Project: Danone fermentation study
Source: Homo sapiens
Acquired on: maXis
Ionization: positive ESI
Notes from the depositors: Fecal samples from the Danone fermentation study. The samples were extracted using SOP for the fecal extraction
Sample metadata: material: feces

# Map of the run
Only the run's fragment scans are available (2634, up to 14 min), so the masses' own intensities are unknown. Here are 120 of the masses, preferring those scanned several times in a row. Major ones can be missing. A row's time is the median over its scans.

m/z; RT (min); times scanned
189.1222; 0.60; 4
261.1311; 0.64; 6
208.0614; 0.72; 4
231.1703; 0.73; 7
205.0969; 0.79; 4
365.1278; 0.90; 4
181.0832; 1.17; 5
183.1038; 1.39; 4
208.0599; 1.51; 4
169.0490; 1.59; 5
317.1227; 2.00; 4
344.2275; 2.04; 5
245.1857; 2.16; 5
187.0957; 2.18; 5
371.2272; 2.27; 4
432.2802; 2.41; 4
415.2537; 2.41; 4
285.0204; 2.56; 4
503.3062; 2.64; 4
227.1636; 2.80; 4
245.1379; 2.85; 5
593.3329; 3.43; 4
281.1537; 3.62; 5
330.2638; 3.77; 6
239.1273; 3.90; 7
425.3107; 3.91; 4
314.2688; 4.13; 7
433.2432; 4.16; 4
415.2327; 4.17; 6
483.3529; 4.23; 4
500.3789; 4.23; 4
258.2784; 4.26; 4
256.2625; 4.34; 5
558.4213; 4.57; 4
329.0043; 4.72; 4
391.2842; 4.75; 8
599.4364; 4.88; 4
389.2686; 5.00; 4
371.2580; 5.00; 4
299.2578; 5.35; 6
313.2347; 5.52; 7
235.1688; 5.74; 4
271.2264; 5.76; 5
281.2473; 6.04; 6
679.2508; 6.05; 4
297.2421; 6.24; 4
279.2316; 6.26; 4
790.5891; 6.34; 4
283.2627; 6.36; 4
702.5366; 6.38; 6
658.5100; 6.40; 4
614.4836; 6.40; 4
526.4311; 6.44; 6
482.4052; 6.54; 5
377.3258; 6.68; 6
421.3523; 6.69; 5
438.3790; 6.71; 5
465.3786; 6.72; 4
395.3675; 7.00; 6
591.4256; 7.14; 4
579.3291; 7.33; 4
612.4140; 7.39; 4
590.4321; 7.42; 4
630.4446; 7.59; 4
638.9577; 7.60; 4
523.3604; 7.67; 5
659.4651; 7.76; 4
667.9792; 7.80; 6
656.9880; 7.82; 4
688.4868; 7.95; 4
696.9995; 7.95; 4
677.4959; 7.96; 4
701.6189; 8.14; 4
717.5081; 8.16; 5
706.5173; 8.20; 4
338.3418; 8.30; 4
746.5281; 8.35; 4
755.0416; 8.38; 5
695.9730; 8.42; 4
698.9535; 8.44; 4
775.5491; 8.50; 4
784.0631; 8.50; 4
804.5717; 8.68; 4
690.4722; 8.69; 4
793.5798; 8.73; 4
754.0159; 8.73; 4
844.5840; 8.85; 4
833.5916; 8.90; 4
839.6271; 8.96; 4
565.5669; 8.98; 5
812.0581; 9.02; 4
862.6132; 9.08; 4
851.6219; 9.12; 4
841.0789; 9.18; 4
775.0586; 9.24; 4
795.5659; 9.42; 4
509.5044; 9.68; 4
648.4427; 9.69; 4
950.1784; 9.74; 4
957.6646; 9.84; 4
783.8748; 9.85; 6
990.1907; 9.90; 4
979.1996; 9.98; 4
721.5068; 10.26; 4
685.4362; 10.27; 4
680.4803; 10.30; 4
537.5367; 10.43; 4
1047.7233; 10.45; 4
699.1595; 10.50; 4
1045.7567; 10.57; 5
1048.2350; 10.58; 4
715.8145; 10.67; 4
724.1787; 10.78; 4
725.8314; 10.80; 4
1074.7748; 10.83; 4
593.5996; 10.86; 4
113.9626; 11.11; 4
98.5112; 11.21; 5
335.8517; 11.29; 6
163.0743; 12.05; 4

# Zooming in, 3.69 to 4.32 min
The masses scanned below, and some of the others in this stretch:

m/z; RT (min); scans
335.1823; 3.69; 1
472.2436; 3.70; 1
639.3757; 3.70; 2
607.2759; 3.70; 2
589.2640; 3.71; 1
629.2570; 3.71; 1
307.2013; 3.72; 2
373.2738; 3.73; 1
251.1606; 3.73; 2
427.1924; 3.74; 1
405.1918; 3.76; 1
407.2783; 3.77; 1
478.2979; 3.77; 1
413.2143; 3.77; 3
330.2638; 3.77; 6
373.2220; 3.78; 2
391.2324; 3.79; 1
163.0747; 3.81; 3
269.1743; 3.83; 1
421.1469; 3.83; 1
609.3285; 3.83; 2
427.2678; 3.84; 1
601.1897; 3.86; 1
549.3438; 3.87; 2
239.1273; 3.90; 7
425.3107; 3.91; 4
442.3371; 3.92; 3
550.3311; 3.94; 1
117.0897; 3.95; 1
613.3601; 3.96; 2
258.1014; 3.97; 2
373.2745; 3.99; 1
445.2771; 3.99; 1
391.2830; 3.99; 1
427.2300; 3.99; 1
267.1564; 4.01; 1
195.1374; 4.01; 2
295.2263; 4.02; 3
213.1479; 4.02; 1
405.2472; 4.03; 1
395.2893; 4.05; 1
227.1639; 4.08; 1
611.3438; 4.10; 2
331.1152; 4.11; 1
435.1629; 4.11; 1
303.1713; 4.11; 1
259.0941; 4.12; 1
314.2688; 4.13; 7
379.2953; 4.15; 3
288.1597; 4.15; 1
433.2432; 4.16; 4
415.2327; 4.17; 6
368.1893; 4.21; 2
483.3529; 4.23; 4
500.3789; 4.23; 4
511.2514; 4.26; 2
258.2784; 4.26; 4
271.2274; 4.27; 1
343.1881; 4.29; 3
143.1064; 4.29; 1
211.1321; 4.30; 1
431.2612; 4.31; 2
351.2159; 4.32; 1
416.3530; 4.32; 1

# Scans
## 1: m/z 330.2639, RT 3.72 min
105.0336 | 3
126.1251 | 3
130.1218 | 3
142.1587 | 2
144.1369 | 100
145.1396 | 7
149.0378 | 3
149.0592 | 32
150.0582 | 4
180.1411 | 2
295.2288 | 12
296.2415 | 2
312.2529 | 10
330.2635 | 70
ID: Fragment formulas: 312.2529 C18H34NO3+, 149.0592 C9H9O2+, 144.1369 C8H18NO+. Ion C18H36NO4+, likely [M+H]+ of C18H35NO4; structure open.

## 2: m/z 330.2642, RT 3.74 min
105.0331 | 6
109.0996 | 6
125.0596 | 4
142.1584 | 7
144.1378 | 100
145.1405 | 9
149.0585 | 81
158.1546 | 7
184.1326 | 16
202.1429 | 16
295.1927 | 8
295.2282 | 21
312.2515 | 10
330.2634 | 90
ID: Assigned ions: 202.1429 C10H20NO3+, 184.1326 C10H18NO2+, 149.0585 C9H9O2+, 144.1378 C8H18NO+. The ion is C18H36NO4+.

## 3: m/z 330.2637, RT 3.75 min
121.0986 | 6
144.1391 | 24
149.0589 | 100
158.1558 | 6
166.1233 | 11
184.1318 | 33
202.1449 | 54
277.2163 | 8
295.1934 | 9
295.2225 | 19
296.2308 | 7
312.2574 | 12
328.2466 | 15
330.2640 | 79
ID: Assigned product ions: 184.1318 C10H18NO2+, 149.0589 C9H9O2+. The ion is C18H36NO4+.

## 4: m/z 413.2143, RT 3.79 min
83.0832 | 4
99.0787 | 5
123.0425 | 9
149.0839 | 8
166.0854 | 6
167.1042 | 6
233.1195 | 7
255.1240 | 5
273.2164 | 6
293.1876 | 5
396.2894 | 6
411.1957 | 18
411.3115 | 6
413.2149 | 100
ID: The ion is C19H34NaO8+. Another ion of the same compound would help confirm this.

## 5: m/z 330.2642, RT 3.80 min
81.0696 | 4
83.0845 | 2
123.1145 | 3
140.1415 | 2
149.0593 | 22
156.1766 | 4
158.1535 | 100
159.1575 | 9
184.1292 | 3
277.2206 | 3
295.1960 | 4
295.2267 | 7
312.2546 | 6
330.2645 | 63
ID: Low-mass fragments fit 158.1535 C9H20NO+. Candidate ion formulas, none certain: C18H36NO4+ 0.91. If right, neutral C18H35NO4, [M+H]+. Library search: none.

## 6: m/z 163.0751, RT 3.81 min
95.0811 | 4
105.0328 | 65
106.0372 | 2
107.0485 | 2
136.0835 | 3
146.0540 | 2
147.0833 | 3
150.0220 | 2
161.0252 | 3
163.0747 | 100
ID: The ion is C10H11O2+. This scan alone may not settle the call.
Possible structures (probability):
Allyl benzoate, C=CCOC(=O)c1ccccc1 as [M+H]+ 0.34
Benzoylacetone, CC(=O)CC(=O)c1ccccc1 as [M+H]+ 0.10
3-hydroxypropyl benzoate, O=C(OCCCO)c1ccccc1 as [M+H-H2O]+ 0.05
something else 0.51

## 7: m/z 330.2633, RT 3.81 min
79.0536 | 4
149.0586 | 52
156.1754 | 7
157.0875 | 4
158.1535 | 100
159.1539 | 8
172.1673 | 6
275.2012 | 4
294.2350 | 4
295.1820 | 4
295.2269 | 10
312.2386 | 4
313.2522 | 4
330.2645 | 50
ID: The ion is C18H36NO4+. This scan alone may not settle the call.

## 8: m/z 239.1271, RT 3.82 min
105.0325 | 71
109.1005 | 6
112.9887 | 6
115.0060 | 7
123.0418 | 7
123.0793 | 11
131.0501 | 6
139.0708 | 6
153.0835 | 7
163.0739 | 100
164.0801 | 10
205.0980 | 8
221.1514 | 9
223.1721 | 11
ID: Assigned product ions: 163.0739 C10H11O2+, 123.0793 C8H11O+, 109.1005 C8H13+, 105.0325 C7H5O+. Ion C13H19O4+, likely [M+H]+ of C13H18O4; structure open.
Possible structures for C13H18O4 [M+H]+ (probability):
1-(2-hydroxypropoxy)propan-2-yl benzoate, CC(O)COCC(C)OC(=O)c1ccccc1 0.15
something else 0.85

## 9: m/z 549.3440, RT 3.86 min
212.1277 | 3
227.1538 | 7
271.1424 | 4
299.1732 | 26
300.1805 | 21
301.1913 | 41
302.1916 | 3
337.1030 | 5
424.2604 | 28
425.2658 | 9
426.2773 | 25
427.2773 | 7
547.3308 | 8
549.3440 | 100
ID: Assigned ions: 426.2773 C30H36NO+, 424.2604 C30H34NO+, 299.1732 C18H23N2O2+. Ion C32H45N4O4+, likely [M+H]+ of C32H44N4O4; structure open.

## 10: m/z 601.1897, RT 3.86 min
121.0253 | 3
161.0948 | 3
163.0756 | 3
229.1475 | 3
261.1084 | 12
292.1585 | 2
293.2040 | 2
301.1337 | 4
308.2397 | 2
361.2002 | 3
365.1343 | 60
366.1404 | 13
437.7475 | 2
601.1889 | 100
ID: Tentative composition C28H34NaO13+.

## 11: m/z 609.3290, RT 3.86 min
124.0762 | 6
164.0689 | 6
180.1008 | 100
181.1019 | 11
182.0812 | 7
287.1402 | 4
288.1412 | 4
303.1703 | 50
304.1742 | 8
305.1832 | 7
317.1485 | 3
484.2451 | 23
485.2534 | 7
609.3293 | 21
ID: Fragment formulas: 484.2451 C31H34NO4+, 305.1832 C17H25N2O3+, 180.1008 C10H14NO2+, 164.0689 C9H10NO2+. Ion C33H45N4O7+, likely [M+H]+ of C33H44N4O7; structure open.

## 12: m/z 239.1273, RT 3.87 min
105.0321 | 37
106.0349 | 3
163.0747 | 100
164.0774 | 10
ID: Ion C13H19O4+, likely [M+H]+ of C13H18O4; structure open.

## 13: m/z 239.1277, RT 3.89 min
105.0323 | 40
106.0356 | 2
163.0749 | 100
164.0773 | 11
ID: Ion C13H19O4+, likely [M+H]+ of C13H18O4; structure open.

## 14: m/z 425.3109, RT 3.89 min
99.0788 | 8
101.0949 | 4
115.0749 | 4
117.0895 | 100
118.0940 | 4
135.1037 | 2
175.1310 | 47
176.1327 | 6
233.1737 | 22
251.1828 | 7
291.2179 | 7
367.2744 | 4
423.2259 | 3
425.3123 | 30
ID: Fragment formulas: 251.1828 C12H27O5+, 233.1737 C12H25O4+, 175.1310 C9H19O3+, 117.0895 C6H13O2+. Tentatively PPG (7), CC(O)COC(C)COC(C)COC(C)COC(C)COC(C)COC(C)CO (C21H44O8, [M+H]+).
Possible structures for C21H44O8 [M+H]+ (probability):
PPG (7), CC(O)COC(C)COC(C)COC(C)COC(C)COC(C)COC(C)CO 0.66
CC(O)COCC(C)OCC(C)OCC(C)OCC(C)OCC(C)OCC(C)O 0.07
OCCCOCCCOCCCOCCCOCCCOCCCOCCCO 0.06
something else 0.21

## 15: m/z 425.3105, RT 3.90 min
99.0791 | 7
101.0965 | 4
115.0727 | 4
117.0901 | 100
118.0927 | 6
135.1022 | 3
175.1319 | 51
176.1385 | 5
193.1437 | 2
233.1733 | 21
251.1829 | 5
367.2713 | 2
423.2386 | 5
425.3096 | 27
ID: Fragments: 233.1733 C12H25O4+, 175.1319 C9H19O3+, 117.0901 C6H13O2+, 99.0791 C6H11O+. Tentatively PPG (7), CC(O)COC(C)COC(C)COC(C)COC(C)COC(C)COC(C)CO (C21H44O8, [M+H]+). Likely class: Organooxygen compounds.
Possible structures for C21H44O8 [M+H]+ (probability):
PPG (7), CC(O)COC(C)COC(C)COC(C)COC(C)COC(C)COC(C)CO 0.66
CC(O)COCC(C)OCC(C)OCC(C)OCC(C)OCC(C)OCC(C)O 0.07
OCCCOCCCOCCCOCCCOCCCOCCCOCCCO 0.06
something else 0.21

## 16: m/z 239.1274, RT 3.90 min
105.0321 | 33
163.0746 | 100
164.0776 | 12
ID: Ion C13H19O4+, likely [M+H]+ of C13H18O4; structure open.

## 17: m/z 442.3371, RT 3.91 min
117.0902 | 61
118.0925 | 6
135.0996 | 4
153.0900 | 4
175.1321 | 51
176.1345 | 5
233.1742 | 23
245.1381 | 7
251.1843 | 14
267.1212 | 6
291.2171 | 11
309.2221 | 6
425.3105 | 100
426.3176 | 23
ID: Comes out with scan 14, and together they fit one molecule, C21H44O8, as [M+H]+ there and [M+NH4]+ here. Tentatively PPG (7), CC(O)COC(C)COC(C)COC(C)COC(C)COC(C)COC(C)CO or a related isomer (C21H44O8, [M+NH4]+).
Possible structures for C21H44O8 [M+NH4]+ (probability):
PPG (7), CC(O)COC(C)COC(C)COC(C)COC(C)COC(C)COC(C)CO 0.23
OCCCOCCCOCCCOCCCOCCCOCCCOCCCO 0.10
CC(O)COCC(C)OCC(C)OCC(C)OCC(C)OCC(C)OCC(C)O 0.05
something else 0.62

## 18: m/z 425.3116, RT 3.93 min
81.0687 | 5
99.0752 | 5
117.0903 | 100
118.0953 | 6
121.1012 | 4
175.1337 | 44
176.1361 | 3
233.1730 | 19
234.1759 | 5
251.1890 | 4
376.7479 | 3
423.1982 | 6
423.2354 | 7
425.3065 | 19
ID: Tentatively PPG (7), CC(O)COC(C)COC(C)COC(C)COC(C)COC(C)COC(C)CO (C21H44O8, [M+H]+). This scan alone may not settle the call.
Possible structures for C21H44O8 [M+H]+ (probability):
PPG (7), CC(O)COC(C)COC(C)COC(C)COC(C)COC(C)COC(C)CO 0.50
CC(O)COCC(C)OCC(C)OCC(C)OCC(C)OCC(C)OCC(C)O 0.05
something else 0.45

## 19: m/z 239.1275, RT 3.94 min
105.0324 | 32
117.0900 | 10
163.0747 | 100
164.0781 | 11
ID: Peaks explained: 163.0747 C10H11O2+, 117.0900 C6H13O2+, 105.0324 C7H5O+. Ion C13H19O4+, likely [M+H]+ of C13H18O4; structure open. Likely class: Benzene and substituted derivatives.

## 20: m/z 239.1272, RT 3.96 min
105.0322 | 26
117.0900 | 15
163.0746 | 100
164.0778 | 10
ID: Assigned ions: 163.0746 C10H11O2+, 117.0900 C6H13O2+, 105.0322 C7H5O+. Ion C13H19O4+, likely [M+H]+ of C13H18O4; structure open. Likely class: Benzene and substituted derivatives.

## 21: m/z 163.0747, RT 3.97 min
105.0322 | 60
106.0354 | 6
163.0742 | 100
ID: The ion is C10H11O2+. May be an in-source fragment.

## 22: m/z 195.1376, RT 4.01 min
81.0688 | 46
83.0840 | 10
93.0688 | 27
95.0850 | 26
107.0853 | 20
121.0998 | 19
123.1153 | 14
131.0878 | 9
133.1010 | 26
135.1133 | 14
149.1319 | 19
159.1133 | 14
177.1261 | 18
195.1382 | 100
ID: The ion is C12H19O2+.

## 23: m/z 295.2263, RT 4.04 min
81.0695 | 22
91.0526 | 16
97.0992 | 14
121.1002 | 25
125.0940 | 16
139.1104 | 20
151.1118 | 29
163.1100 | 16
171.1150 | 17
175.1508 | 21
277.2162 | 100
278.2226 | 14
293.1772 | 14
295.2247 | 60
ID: Assigned ions: 277.2162 C18H29O2+, 151.1118 C10H15O+, 121.1002 C9H13+, 81.0695 C6H9+. The ion is C18H31O3+.

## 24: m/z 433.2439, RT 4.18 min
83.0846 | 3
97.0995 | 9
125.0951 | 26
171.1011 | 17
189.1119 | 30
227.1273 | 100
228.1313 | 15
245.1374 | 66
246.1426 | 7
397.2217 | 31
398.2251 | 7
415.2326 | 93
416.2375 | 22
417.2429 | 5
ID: Assigned ions: 397.2217 C21H33O7+, 245.1374 C12H21O5+, 227.1273 C12H19O4+, 189.1119 C9H17O4+, 171.1011 C9H15O3+, 125.0951 C8H13O+. Tentative composition C21H37O9+.

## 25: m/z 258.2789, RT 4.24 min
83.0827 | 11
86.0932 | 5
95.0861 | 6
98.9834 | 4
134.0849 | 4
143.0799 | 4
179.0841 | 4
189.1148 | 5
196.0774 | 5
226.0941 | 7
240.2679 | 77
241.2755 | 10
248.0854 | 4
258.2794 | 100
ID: Neutral losses: H2O to 240.2679. Candidate ion formulas, none certain: C16H36NO+ 0.87. If right, neutral C16H35NO, [M+H]+. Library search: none.

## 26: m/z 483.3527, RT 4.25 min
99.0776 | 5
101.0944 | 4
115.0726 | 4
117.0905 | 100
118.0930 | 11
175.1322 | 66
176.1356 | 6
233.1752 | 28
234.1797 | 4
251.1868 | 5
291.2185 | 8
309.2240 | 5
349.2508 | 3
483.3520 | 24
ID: [M+H]+ of C24H50O9, probably PPG (8), CC(O)COC(C)COC(C)COC(C)COC(C)COC(C)COC(C)COC(C)CO. Likely class: Organooxygen compounds. This scan alone may not settle the call.
Possible structures for C24H50O9 [M+H]+ (probability):
PPG (8), CC(O)COC(C)COC(C)COC(C)COC(C)COC(C)COC(C)COC(C)CO 0.78
CC(O)COC(C)COC(C)COC(C)COCC(C)OCC(C)OCC(C)OCC(C)O 0.03
something else 0.19

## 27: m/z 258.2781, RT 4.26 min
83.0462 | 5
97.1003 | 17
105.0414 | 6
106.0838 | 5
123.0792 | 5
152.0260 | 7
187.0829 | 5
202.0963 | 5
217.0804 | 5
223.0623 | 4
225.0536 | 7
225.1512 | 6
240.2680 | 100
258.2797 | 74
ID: Candidate ion formulas, none certain: C16H36NO+ 0.85. If right, neutral C16H35NO, [M+H]+. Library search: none.

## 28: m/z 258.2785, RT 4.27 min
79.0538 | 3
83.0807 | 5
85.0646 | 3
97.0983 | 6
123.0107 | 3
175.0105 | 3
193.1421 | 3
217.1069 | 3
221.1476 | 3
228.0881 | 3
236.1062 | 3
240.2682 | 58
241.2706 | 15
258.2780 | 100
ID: Ion C16H36NO+, likely [M+H]+ of C16H35NO; structure open.
Possible structures for C16H35NO [M+H]+ (probability):
1-aminohexadecan-2-ol, CCCCCCCCCCCCCCC(O)CN 0.38
something else 0.62

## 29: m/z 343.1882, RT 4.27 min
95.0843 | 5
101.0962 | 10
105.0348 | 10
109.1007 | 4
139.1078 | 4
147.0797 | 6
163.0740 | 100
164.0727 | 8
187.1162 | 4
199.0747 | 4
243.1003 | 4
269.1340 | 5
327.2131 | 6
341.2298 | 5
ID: Tentative composition C19H28NaO4+.

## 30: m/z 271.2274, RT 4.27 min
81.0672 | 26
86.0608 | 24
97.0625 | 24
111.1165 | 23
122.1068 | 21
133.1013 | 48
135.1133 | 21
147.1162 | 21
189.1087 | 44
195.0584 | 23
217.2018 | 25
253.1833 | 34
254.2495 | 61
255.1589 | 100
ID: Low-mass fragments fit 111.1165 C8H15+. No formula scored well. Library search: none.

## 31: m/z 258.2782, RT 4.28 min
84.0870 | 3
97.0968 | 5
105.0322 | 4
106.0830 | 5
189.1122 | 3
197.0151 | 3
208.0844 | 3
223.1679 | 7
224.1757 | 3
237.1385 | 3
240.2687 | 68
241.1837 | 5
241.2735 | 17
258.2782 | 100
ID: Tentative composition C16H36NO+.

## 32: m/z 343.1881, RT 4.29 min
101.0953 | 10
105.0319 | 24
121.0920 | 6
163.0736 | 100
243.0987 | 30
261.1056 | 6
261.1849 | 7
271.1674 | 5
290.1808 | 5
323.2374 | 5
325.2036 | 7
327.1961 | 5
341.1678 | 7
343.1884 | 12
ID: Fragment formulas: 271.1674 C18H23O2+, 243.0987 C13H16NaO3+, 163.0736 C10H11O2+, 105.0319 C7H5O+, 101.0953 C6H13O+. Tentative composition C19H28NaO4+.

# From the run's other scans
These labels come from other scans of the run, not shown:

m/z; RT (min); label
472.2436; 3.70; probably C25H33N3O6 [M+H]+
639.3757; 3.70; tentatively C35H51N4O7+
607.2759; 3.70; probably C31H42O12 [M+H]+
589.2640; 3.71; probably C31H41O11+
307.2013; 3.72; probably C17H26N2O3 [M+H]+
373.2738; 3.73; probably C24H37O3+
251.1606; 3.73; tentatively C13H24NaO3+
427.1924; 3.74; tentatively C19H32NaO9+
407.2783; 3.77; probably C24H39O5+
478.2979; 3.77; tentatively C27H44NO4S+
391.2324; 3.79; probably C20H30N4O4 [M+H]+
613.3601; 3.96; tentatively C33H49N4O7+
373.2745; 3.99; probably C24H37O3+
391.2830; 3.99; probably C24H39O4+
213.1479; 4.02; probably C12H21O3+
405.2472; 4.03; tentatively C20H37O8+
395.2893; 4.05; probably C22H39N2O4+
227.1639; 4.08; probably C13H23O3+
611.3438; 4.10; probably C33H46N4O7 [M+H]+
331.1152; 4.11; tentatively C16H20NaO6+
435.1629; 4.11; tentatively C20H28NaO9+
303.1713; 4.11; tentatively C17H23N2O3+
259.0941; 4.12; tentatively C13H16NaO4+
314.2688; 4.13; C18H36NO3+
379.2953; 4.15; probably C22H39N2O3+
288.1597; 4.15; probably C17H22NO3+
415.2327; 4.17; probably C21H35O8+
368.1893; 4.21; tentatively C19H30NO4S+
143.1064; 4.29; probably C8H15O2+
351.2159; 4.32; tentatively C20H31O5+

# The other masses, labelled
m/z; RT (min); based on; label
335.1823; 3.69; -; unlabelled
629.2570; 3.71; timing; probably [M+Na]+ of the molecule that gives 607.2759 (C31H42O12)
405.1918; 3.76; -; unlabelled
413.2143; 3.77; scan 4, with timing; probably C19H34NaO8+, though it may just be [M+Na]+ of the molecule that gives 391.2324 (C20H30N4O4)
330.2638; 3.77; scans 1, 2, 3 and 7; probably C18H35NO4 [M+H]+
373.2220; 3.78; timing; probably [M+H-H2O]+ of the molecule that gives 391.2324 (C20H30N4O4)
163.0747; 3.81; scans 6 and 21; probably C10H11O2+
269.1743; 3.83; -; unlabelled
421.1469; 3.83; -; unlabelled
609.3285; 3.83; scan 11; probably C33H44N4O7 [M+H]+
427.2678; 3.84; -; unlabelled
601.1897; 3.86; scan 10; tentatively C28H34NaO13+
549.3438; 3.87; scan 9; probably C32H44N4O4 [M+H]+
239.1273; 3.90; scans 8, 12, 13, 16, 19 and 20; probably C13H18O4 [M+H]+
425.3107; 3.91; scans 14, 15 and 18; tentatively PPG (7), C21H44O8 [M+H]+, usually a lab contaminant
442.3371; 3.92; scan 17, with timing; probably [M+NH4]+ of the molecule that gives 425.3107 (tentatively PPG (7)), usually a lab contaminant
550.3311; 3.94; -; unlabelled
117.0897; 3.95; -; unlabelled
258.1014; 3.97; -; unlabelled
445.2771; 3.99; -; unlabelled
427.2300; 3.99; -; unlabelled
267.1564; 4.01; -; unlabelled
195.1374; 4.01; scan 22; C12H19O2+
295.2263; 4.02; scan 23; C18H31O3+
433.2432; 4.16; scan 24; tentatively C21H37O9+
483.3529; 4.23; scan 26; likely PPG (8), C24H50O9 [M+H]+, usually a lab contaminant
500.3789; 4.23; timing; probably [M+NH4]+ of the molecule that gives 483.3529 (likely PPG (8)), usually a lab contaminant
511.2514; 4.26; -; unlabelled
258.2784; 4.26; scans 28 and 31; probably C16H35NO [M+H]+
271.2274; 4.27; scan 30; unlabelled
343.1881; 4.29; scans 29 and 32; tentatively C19H28NaO4+
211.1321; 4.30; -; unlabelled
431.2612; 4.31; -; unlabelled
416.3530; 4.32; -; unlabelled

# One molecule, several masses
- At 3.70 min, 2 masses probably come from one molecule, C31H42O12: 607.2759 [M+H]+ and 629.2570 [M+Na]+.
- At 3.79 min, 2 masses probably come from one molecule, C20H30N4O4: 391.2324 [M+H]+ and 373.2220 [M+H-H2O]+.
- At 3.91 min, 2 masses probably come from one molecule, tentatively PPG (7) (C21H44O8), usually a lab contaminant: 425.3107 [M+H]+ and 442.3371 [M+NH4]+.
- At 4.23 min, 2 masses probably come from one molecule, likely PPG (8) (C24H50O9), usually a lab contaminant: 483.3529 [M+H]+ and 500.3789 [M+NH4]+.